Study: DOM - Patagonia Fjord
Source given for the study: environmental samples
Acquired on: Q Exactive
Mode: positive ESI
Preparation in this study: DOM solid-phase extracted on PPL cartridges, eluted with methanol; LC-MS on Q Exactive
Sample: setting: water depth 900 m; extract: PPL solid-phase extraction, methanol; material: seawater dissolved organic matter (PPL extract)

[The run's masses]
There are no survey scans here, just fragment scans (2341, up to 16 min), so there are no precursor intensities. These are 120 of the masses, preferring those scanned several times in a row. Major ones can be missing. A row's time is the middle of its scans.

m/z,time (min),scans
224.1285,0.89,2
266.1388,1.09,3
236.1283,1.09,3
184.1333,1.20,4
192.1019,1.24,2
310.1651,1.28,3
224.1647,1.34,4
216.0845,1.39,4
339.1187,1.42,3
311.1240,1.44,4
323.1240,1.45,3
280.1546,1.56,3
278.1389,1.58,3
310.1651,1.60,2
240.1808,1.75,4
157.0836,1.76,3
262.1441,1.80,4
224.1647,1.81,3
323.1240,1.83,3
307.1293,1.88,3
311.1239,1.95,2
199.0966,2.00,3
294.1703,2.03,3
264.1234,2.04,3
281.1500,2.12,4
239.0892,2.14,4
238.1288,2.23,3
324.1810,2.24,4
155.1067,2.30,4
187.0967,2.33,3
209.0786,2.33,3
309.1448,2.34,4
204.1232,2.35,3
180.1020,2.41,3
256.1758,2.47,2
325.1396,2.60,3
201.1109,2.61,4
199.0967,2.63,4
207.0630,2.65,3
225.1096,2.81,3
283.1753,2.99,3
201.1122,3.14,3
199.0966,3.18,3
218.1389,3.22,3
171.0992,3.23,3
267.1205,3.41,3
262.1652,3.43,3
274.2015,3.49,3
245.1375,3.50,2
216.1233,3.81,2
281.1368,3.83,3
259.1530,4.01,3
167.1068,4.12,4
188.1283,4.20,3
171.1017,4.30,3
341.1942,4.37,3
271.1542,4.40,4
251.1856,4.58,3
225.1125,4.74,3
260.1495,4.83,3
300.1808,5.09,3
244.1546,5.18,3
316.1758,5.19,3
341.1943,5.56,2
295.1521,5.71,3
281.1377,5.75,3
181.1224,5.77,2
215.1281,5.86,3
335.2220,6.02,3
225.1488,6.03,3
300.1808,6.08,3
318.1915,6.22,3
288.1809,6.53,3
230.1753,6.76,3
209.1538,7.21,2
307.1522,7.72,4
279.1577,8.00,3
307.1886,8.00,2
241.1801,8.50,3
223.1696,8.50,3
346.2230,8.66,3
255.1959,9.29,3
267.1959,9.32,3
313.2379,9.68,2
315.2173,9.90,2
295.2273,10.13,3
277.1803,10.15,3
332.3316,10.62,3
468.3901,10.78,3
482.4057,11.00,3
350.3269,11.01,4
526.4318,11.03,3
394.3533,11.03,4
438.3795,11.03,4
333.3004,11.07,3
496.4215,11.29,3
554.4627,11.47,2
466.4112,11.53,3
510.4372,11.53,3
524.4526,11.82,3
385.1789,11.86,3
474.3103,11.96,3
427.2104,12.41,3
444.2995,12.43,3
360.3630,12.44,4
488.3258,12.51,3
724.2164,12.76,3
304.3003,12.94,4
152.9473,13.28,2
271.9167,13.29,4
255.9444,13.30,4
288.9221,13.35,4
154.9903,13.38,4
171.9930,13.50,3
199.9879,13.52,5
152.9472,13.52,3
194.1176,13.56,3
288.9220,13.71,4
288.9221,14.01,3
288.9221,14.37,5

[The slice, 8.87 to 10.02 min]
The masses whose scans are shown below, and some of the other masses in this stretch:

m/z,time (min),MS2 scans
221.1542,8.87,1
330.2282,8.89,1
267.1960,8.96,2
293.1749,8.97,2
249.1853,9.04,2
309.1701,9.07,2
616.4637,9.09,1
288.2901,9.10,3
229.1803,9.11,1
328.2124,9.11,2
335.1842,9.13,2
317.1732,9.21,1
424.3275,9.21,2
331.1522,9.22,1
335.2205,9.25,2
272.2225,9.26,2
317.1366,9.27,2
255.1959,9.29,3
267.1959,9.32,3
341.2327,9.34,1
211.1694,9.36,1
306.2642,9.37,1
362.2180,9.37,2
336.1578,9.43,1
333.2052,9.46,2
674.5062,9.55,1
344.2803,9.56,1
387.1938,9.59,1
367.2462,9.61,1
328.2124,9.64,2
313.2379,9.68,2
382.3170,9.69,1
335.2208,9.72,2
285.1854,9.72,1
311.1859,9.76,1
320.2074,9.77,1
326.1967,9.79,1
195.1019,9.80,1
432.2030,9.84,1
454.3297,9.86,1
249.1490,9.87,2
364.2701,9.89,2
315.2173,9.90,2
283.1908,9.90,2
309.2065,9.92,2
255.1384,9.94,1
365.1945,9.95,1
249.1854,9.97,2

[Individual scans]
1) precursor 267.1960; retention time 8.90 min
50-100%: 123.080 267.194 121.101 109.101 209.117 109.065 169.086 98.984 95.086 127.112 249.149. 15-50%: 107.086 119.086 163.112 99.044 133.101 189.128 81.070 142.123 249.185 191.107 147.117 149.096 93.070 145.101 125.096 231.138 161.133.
C16H27O3+; most likely C16H26O3 as [M+H]+. No structure assigned.
Peak assignments: 81.070 = C6H9+; 93.070 = C7H9+; 95.086 = C7H11+; 99.044 = C5H7O2+; 107.086 = C8H11+; 109.065 = C7H9O+; 109.101 = C8H13+; 119.086 = C9H11+; 125.096 = C8H13O+; 127.112 = C8H15O+; 145.101 = C11H13+; 147.117 = C11H15+; 149.096 = C10H13O+; 161.133 = C12H17+; 163.112 = C11H15O+; 169.086 = C9H13O3+ (loss of C7H14); 189.128 = C13H17O+; 209.117 = C12H17O3+ (loss of C4H10); 249.185 = C16H25O2+ (loss of H2O); 267.194 = C16H27O3+ precursor

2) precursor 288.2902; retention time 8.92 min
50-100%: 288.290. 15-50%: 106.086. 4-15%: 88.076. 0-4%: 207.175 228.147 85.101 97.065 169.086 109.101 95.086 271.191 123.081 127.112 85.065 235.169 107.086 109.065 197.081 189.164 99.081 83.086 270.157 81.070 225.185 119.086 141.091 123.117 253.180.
Best ion formula, uncertain: C17H38NO2+.
Peak assignments: 81.070 = C6H9+; 83.086 = C6H11+; 85.065 = C5H9O+; 85.101 = C6H13+; 88.076 = C4H10NO+; 95.086 = C7H11+; 97.065 = C6H9O+; 99.081 = C6H11O+; 106.086 = C4H12NO2+; 107.086 = C8H11+; 109.101 = C8H13+; 123.117 = C9H15+; 127.112 = C8H15O+; 288.290 = C17H38NO2+ precursor

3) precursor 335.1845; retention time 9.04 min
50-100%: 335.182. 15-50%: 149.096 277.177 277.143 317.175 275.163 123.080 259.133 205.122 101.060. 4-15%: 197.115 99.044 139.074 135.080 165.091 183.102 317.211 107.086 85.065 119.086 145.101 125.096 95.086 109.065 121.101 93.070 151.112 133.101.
Precursor loses H2O to 317.175, C2H4O2 to 275.163. By mass alone: 151.112 C10H15O+, 149.096 C10H13O+, 145.101 C11H13+, 125.096 C8H13O+, 119.086 C9H11+, 109.065 C7H9O+, 107.086 C8H11+, 101.060 C5H9O2+, 99.044 C5H7O2+, 95.086 C7H11+, 93.070 C7H9+, 85.065 C5H9O+. No formula scored well. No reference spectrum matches.

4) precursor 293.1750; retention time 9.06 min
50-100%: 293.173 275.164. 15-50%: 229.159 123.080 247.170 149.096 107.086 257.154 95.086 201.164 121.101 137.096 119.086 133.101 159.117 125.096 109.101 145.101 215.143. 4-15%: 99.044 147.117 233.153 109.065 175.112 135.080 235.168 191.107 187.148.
Composition C17H25O4+; not identified further. A better scan would help confirm this.
Peak assignments: 95.086 = C7H11+; 99.044 = C5H7O2+; 107.086 = C8H11+; 109.065 = C7H9O+; 109.101 = C8H13+; 119.086 = C9H11+; 125.096 = C8H13O+; 137.096 = C9H13O+; 145.101 = C11H13+; 147.117 = C11H15+; 149.096 = C10H13O+; 159.117 = C12H15+; 175.112 = C12H15O+; 187.148 = C14H19+; 191.107 = C12H15O2+; 201.164 = C15H21+ (loss of C2H4O4); 215.143 = C15H19O+ (loss of C2H6O3); 229.159 = C16H21O+ (loss of CH2O2 + H2O); 233.153 = C15H21O2+ (loss of C2H4O2); 247.170 = C16H23O2+ (loss of CH2O2); 257.154 = C17H21O2+ (loss of 2 H2O); 275.164 = C17H23O3+ (loss of H2O); 293.173 = C17H25O4+ precursor

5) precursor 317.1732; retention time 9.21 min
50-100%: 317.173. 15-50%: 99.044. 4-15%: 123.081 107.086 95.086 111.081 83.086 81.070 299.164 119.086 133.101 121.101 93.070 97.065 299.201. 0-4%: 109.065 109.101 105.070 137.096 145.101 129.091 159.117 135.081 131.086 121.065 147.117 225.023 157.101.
Best ion formula, uncertain: C17H26NaO4+. This ion alone may not settle the call.
Peak assignments: 81.070 = C6H9+; 83.086 = C6H11+; 93.070 = C7H9+; 95.086 = C7H11+; 97.065 = C6H9O+; 99.044 = C5H7O2+; 105.070 = C8H9+; 107.086 = C8H11+; 109.065 = C7H9O+; 109.101 = C8H13+; 111.081 = C7H11O+; 119.086 = C9H11+; 121.065 = C8H9O+; 129.091 = C7H13O2+; 131.086 = C10H11+; 137.096 = C9H13O+; 145.101 = C11H13+; 147.117 = C11H15+; 157.101 = C12H13+; 159.117 = C12H15+; 317.173 = C17H26NaO4+ precursor

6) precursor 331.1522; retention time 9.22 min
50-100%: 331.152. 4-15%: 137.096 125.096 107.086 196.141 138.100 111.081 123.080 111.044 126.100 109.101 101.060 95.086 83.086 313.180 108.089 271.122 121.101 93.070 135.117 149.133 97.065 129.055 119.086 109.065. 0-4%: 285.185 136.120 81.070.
Best ion formula, uncertain: C17H24NaO5+.
Peak assignments: 81.070 = C6H9+; 83.086 = C6H11+; 93.070 = C7H9+; 95.086 = C7H11+; 97.065 = C6H9O+; 101.060 = C5H9O2+; 107.086 = C8H11+; 109.065 = C7H9O+; 109.101 = C8H13+; 111.044 = C6H7O2+; 111.081 = C7H11O+; 119.086 = C9H11+; 125.096 = C8H13O+; 129.055 = C6H9O3+; 135.117 = C10H15+; 137.096 = C9H13O+; 149.133 = C11H17+; 331.152 = C17H24NaO5+ precursor

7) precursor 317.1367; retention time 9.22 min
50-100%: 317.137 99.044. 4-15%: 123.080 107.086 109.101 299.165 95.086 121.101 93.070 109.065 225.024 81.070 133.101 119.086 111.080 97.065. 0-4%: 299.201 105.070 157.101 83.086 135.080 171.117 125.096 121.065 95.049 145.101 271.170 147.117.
C16H22NaO5+; most likely C16H22O5 as [M+Na]+. No structure assigned. A better scan would help confirm this.
Peak assignments: 81.070 = C6H9+; 83.086 = C6H11+; 93.070 = C7H9+; 95.049 = C6H7O+; 95.086 = C7H11+; 97.065 = C6H9O+; 99.044 = C5H7O2+; 105.070 = C8H9+; 107.086 = C8H11+; 109.065 = C7H9O+; 109.101 = C8H13+; 111.080 = C7H11O+; 119.086 = C9H11+; 121.065 = C8H9O+; 125.096 = C8H13O+; 145.101 = C11H13+; 147.117 = C11H15+; 157.101 = C12H13+; 171.117 = C13H15+; 317.137 = C16H22NaO5+ precursor

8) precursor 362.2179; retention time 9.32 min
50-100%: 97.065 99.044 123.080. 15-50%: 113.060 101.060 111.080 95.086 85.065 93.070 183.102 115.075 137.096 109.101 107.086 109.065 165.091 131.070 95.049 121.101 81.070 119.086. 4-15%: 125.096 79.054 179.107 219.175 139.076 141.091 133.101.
C17H32NO7+; most likely C17H28O7 as [M+NH4]+. No structure assigned.
Peak assignments: 79.054 = C6H7+; 81.070 = C6H9+; 85.065 = C5H9O+; 93.070 = C7H9+; 95.049 = C6H7O+; 95.086 = C7H11+; 97.065 = C6H9O+; 99.044 = C5H7O2+; 101.060 = C5H9O2+; 107.086 = C8H11+; 109.065 = C7H9O+; 109.101 = C8H13+; 111.080 = C7H11O+; 113.060 = C6H9O2+; 115.075 = C6H11O2+; 119.086 = C9H11+; 125.096 = C8H13O+; 131.070 = C6H11O3+; 137.096 = C9H13O+; 139.076 = C8H11O2+; 141.091 = C8H13O2+; 165.091 = C10H13O2+; 179.107 = C11H15O2+; 183.102 = C10H15O3+; 219.175 = C15H23O+

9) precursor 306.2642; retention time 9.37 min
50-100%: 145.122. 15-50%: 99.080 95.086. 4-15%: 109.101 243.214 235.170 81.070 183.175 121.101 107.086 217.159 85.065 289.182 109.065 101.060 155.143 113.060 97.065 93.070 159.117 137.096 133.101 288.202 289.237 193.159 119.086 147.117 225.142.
Best ion formula, uncertain: C16H36NO4+.
Peak assignments: 81.070 = C6H9+; 85.065 = C5H9O+; 93.070 = C7H9+; 95.086 = C7H11+; 97.065 = C6H9O+; 99.080 = C6H11O+; 101.060 = C5H9O2+; 107.086 = C8H11+; 109.065 = C7H9O+; 109.101 = C8H13+; 113.060 = C6H9O2+; 119.086 = C9H11+; 137.096 = C9H13O+; 145.122 = C8H17O2+; 147.117 = C11H15+; 155.143 = C10H19O+; 159.117 = C12H15+; 193.159 = C13H21O+; 289.237 = C16H33O4+ (loss of NH3)

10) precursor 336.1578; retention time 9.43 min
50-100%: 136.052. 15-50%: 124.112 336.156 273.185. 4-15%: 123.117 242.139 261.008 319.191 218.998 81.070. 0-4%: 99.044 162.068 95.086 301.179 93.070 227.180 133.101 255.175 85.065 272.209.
Best ion formula, uncertain: C15H27ClNO5+.
Candidates for C15H26ClNO5 [M+H]+, with the chance of each: CC1(C)CC(OC(=O)CCC(=O)O)CC(C)(C)N1OCCCl (in silico): 15%; something else: 85%
Peak assignments: 81.070 = C6H9+; 123.117 = C9H15+; 124.112 = C8H14N+; 136.052 = C5H11ClNO+; 242.139 = C12H20NO4+ (loss of C3H7ClO); 336.156 = C15H27ClNO5+ precursor

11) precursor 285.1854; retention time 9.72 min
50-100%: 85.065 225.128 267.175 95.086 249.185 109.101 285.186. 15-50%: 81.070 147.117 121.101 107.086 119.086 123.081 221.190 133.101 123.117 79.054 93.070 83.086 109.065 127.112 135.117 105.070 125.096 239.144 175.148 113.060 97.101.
Composition C19H25O2+; not identified further.
Peak assignments: 79.054 = C6H7+; 81.070 = C6H9+; 83.086 = C6H11+; 85.065 = C5H9O+; 93.070 = C7H9+; 95.086 = C7H11+; 97.101 = C7H13+; 105.070 = C8H9+; 107.086 = C8H11+; 109.065 = C7H9O+; 109.101 = C8H13+; 113.060 = C6H9O2+; 119.086 = C9H11+; 123.117 = C9H15+; 125.096 = C8H13O+; 127.112 = C8H15O+; 135.117 = C10H15+; 147.117 = C11H15+; 175.148 = C13H19+; 225.128 = C16H17O+ (loss of C3H8O); 239.144 = C17H19O+ (loss of C2H6O); 267.175 = C19H23O+ (loss of H2O); 285.186 = C19H25O2+ precursor

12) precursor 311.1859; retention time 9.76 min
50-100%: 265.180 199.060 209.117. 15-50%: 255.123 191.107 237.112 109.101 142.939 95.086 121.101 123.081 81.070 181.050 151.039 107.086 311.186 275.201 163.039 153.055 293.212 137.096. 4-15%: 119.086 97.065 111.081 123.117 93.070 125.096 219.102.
Best ion formula, uncertain: C17H27O5+.
Peak assignments: 81.070 = C6H9+; 93.070 = C7H9+; 95.086 = C7H11+; 97.065 = C6H9O+; 107.086 = C8H11+; 109.101 = C8H13+; 111.081 = C7H11O+; 119.086 = C9H11+; 123.117 = C9H15+; 125.096 = C8H13O+; 137.096 = C9H13O+; 151.039 = C8H7O3+; 153.055 = C8H9O3+; 163.039 = C9H7O3+; 181.050 = C9H9O4+; 191.107 = C12H15O2+; 199.060 = C9H11O5+; 209.117 = C12H17O3+; 237.112 = C13H17O4+ (loss of C4H10O); 255.123 = C13H19O5+ (loss of C4H8); 265.180 = C16H25O3+ (loss of CH2O2); 311.186 = C17H27O5+ precursor

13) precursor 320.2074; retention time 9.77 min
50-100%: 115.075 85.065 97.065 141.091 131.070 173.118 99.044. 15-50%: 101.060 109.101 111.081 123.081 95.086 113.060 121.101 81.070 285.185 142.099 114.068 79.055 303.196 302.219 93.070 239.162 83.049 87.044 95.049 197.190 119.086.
Best ion formula, uncertain: C15H30NO6+.
Peak assignments: 79.055 = C6H7+; 81.070 = C6H9+; 83.049 = C5H7O+; 85.065 = C5H9O+; 87.044 = C4H7O2+; 93.070 = C7H9+; 95.049 = C6H7O+; 95.086 = C7H11+; 97.065 = C6H9O+; 99.044 = C5H7O2+; 101.060 = C5H9O2+; 109.101 = C8H13+; 111.081 = C7H11O+; 113.060 = C6H9O2+; 115.075 = C6H11O2+; 119.086 = C9H11+; 131.070 = C6H11O3+; 141.091 = C8H13O2+; 173.118 = C9H17O3+; 197.190 = C13H25O+

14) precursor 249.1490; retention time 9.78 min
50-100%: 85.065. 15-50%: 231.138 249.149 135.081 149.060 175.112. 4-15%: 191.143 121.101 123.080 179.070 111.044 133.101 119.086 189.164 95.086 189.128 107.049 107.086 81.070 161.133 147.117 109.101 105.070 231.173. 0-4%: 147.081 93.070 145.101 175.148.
Composition C15H21O3+; not identified further.
Peak assignments: 81.070 = C6H9+; 85.065 = C5H9O+; 95.086 = C7H11+; 105.070 = C8H9+; 107.049 = C7H7O+; 107.086 = C8H11+; 109.101 = C8H13+; 111.044 = C6H7O2+; 119.086 = C9H11+; 147.117 = C11H15+; 149.060 = C9H9O2+; 161.133 = C12H17+ (loss of C3H4O3); 175.112 = C12H15O+ (loss of C3H6O2); 179.070 = C10H11O3+ (loss of C5H10); 189.128 = C13H17O+ (loss of C2H4O2); 191.143 = C13H19O+ (loss of C2H2O2); 231.138 = C15H19O2+ (loss of H2O); 249.149 = C15H21O3+ precursor

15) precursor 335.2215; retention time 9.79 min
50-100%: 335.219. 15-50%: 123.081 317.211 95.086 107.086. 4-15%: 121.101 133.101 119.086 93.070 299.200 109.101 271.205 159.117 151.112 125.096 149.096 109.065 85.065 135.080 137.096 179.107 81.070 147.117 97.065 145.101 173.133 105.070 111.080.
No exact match. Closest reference: FA 18:2;O3 ([M+H-2H2O]+ 293.2111), shifted by +42.0106 (+C2H2O). Ion formula C20H31O4+. The formula is firmer than the structure.
Peak assignments: 81.070 = C6H9+; 93.070 = C7H9+; 95.086 = C7H11+; 97.065 = C6H9O+; 105.070 = C8H9+; 107.086 = C8H11+; 109.065 = C7H9O+; 109.101 = C8H13+; 111.080 = C7H11O+; 119.086 = C9H11+; 125.096 = C8H13O+; 137.096 = C9H13O+; 145.101 = C11H13+; 147.117 = C11H15+; 149.096 = C10H13O+; 151.112 = C10H15O+; 159.117 = C12H15+; 173.133 = C13H17+; 179.107 = C11H15O2+; 271.205 = C19H27O+ (loss of CH2O2 + H2O); 299.200 = C20H27O2+ (loss of 2 H2O); 317.211 = C20H29O3+ (loss of H2O); 335.219 = C20H31O4+ precursor

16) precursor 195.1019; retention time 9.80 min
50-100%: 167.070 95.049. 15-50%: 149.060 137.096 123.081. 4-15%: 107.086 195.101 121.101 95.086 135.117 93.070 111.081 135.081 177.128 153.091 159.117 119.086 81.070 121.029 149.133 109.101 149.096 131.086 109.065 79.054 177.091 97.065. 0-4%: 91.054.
Composition C11H15O3+; not identified further.
Peak assignments: 79.054 = C6H7+; 81.070 = C6H9+; 93.070 = C7H9+; 95.049 = C6H7O+; 95.086 = C7H11+; 97.065 = C6H9O+ (loss of C5H6O2); 107.086 = C8H11+ (loss of C3H4O3); 109.065 = C7H9O+ (loss of C4H6O2); 109.101 = C8H13+ (loss of C3H2O3); 111.081 = C7H11O+ (loss of C4H4O2); 119.086 = C9H11+ (loss of C2H4O3); 121.029 = C7H5O2+ (loss of C4H10O); 131.086 = C10H11+ (loss of CH2O2 + H2O); 137.096 = C9H13O+ (loss of C2H2O2); 149.060 = C9H9O2+ (loss of C2H6O); 149.096 = C10H13O+ (loss of CH2O2); 153.091 = C9H13O2+ (loss of C2H2O); 167.070 = C9H11O3+ (loss of C2H4); 177.091 = C11H13O2+ (loss of H2O); 195.101 = C11H15O3+ precursor

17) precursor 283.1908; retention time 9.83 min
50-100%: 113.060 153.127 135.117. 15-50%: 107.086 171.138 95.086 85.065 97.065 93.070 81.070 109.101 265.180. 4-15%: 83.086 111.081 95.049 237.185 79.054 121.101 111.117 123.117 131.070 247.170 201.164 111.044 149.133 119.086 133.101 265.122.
Composition C16H27O4+; not identified further.
Peak assignments: 79.054 = C6H7+; 81.070 = C6H9+; 83.086 = C6H11+; 85.065 = C5H9O+; 93.070 = C7H9+; 95.049 = C6H7O+; 95.086 = C7H11+; 97.065 = C6H9O+; 107.086 = C8H11+; 109.101 = C8H13+; 111.044 = C6H7O2+; 111.081 = C7H11O+; 111.117 = C8H15+; 113.060 = C6H9O2+; 119.086 = C9H11+; 123.117 = C9H15+; 131.070 = C6H11O3+; 135.117 = C10H15+; 149.133 = C11H17+; 153.127 = C10H17O+; 171.138 = C10H19O2+; 201.164 = C15H21+; 237.185 = C15H25O2+ (loss of CH2O2); 247.170 = C16H23O2+ (loss of 2 H2O); 265.180 = C16H25O3+ (loss of H2O)

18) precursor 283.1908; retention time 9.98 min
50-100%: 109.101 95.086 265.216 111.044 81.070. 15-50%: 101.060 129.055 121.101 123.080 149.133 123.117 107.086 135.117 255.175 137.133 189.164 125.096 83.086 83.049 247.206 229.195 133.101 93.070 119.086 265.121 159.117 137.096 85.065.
C16H27O4+; most likely C16H26O4 as [M+H]+. No structure assigned.
Candidates for C16H26O4 [M+H]+, with the chance of each: 6-(3,7-dimethylocta-2,6-dienoxy)-6-oxohexanoic acid, CC(C)=CCCC(C)=CCOC(=O)CCCCC(=O)O: 5%; CCCCCC=CC=CCOC(=O)CCCCC(=O)O (in silico): 4%; bis(3-methylbut-2-enyl) hexanedioate, CC(C)=CCOC(=O)CCCCC(=O)OCC=C(C)C: 4%; something else: 87%
Peak assignments: 81.070 = C6H9+; 83.049 = C5H7O+; 83.086 = C6H11+; 85.065 = C5H9O+; 93.070 = C7H9+; 95.086 = C7H11+; 101.060 = C5H9O2+; 107.086 = C8H11+; 109.101 = C8H13+; 111.044 = C6H7O2+; 119.086 = C9H11+; 123.117 = C9H15+; 125.096 = C8H13O+; 129.055 = C6H9O3+; 135.117 = C10H15+; 137.096 = C9H13O+; 137.133 = C10H17+; 149.133 = C11H17+; 189.164 = C14H21+ (loss of C2H6O4)

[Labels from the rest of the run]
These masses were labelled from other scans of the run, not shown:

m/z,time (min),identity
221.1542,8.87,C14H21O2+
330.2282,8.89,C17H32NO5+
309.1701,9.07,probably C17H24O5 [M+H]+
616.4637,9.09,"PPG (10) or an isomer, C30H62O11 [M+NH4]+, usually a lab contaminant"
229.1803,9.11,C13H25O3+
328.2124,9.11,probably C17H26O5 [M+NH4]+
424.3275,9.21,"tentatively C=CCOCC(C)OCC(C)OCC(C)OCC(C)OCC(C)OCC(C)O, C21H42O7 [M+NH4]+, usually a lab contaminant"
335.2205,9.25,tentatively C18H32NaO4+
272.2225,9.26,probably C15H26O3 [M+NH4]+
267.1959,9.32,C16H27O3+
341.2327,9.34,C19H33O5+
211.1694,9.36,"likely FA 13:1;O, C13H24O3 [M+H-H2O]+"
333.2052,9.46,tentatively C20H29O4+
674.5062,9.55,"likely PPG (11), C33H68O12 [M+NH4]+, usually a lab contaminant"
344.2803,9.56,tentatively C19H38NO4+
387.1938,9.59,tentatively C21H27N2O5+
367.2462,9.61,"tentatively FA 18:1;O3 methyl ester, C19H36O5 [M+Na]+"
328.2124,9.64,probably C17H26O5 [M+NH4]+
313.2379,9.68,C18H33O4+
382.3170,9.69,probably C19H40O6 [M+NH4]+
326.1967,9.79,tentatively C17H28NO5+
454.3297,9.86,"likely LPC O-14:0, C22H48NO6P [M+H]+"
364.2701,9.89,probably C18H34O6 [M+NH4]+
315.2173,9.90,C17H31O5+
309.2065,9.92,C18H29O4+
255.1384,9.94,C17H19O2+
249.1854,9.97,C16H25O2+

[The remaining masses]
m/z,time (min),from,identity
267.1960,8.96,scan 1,probably C16H26O3 [M+H]+
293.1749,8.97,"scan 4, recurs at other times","probably C17H25O4+ (perhaps background, or a peak's tail)"
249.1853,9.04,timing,probably [M+H-H2O]+ of the molecule that gives 267.1960 (C16H26O3)
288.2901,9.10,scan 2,tentatively C17H38NO2+
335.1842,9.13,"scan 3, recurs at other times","unlabelled (perhaps background, or a peak's tail)"
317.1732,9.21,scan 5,tentatively C17H26NaO4+
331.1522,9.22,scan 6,tentatively C17H24NaO5+
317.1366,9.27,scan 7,probably C16H22O5 [M+Na]+
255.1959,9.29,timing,probably [M+H]+ of the molecule that gives 272.2225 (C15H26O3)
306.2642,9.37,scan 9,tentatively C16H36NO4+
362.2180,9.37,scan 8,probably C17H28O7 [M+NH4]+
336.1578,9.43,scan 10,tentatively C15H27ClNO5+
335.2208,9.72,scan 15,C20H31O4+
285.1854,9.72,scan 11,C19H25O2+
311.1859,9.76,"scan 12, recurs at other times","tentatively C17H27O5+ (perhaps background, or a peak's tail)"
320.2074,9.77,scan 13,tentatively C15H30NO6+
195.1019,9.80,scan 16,C11H15O3+
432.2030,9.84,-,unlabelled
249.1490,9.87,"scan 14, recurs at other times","C15H21O3+ (perhaps background, or a peak's tail)"
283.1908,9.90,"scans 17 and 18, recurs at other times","probably C16H26O4 [M+H]+ (perhaps background, or a peak's tail)"
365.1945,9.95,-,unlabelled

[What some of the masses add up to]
- At 8.96 min, 2 masses probably come from one molecule, C16H26O3: 267.1960 [M+H]+ and 249.1853 [M+H-H2O]+.
- At 9.26 min, 2 masses probably come from one molecule, C15H26O3: 272.2225 [M+NH4]+ and 255.1959 [M+H]+.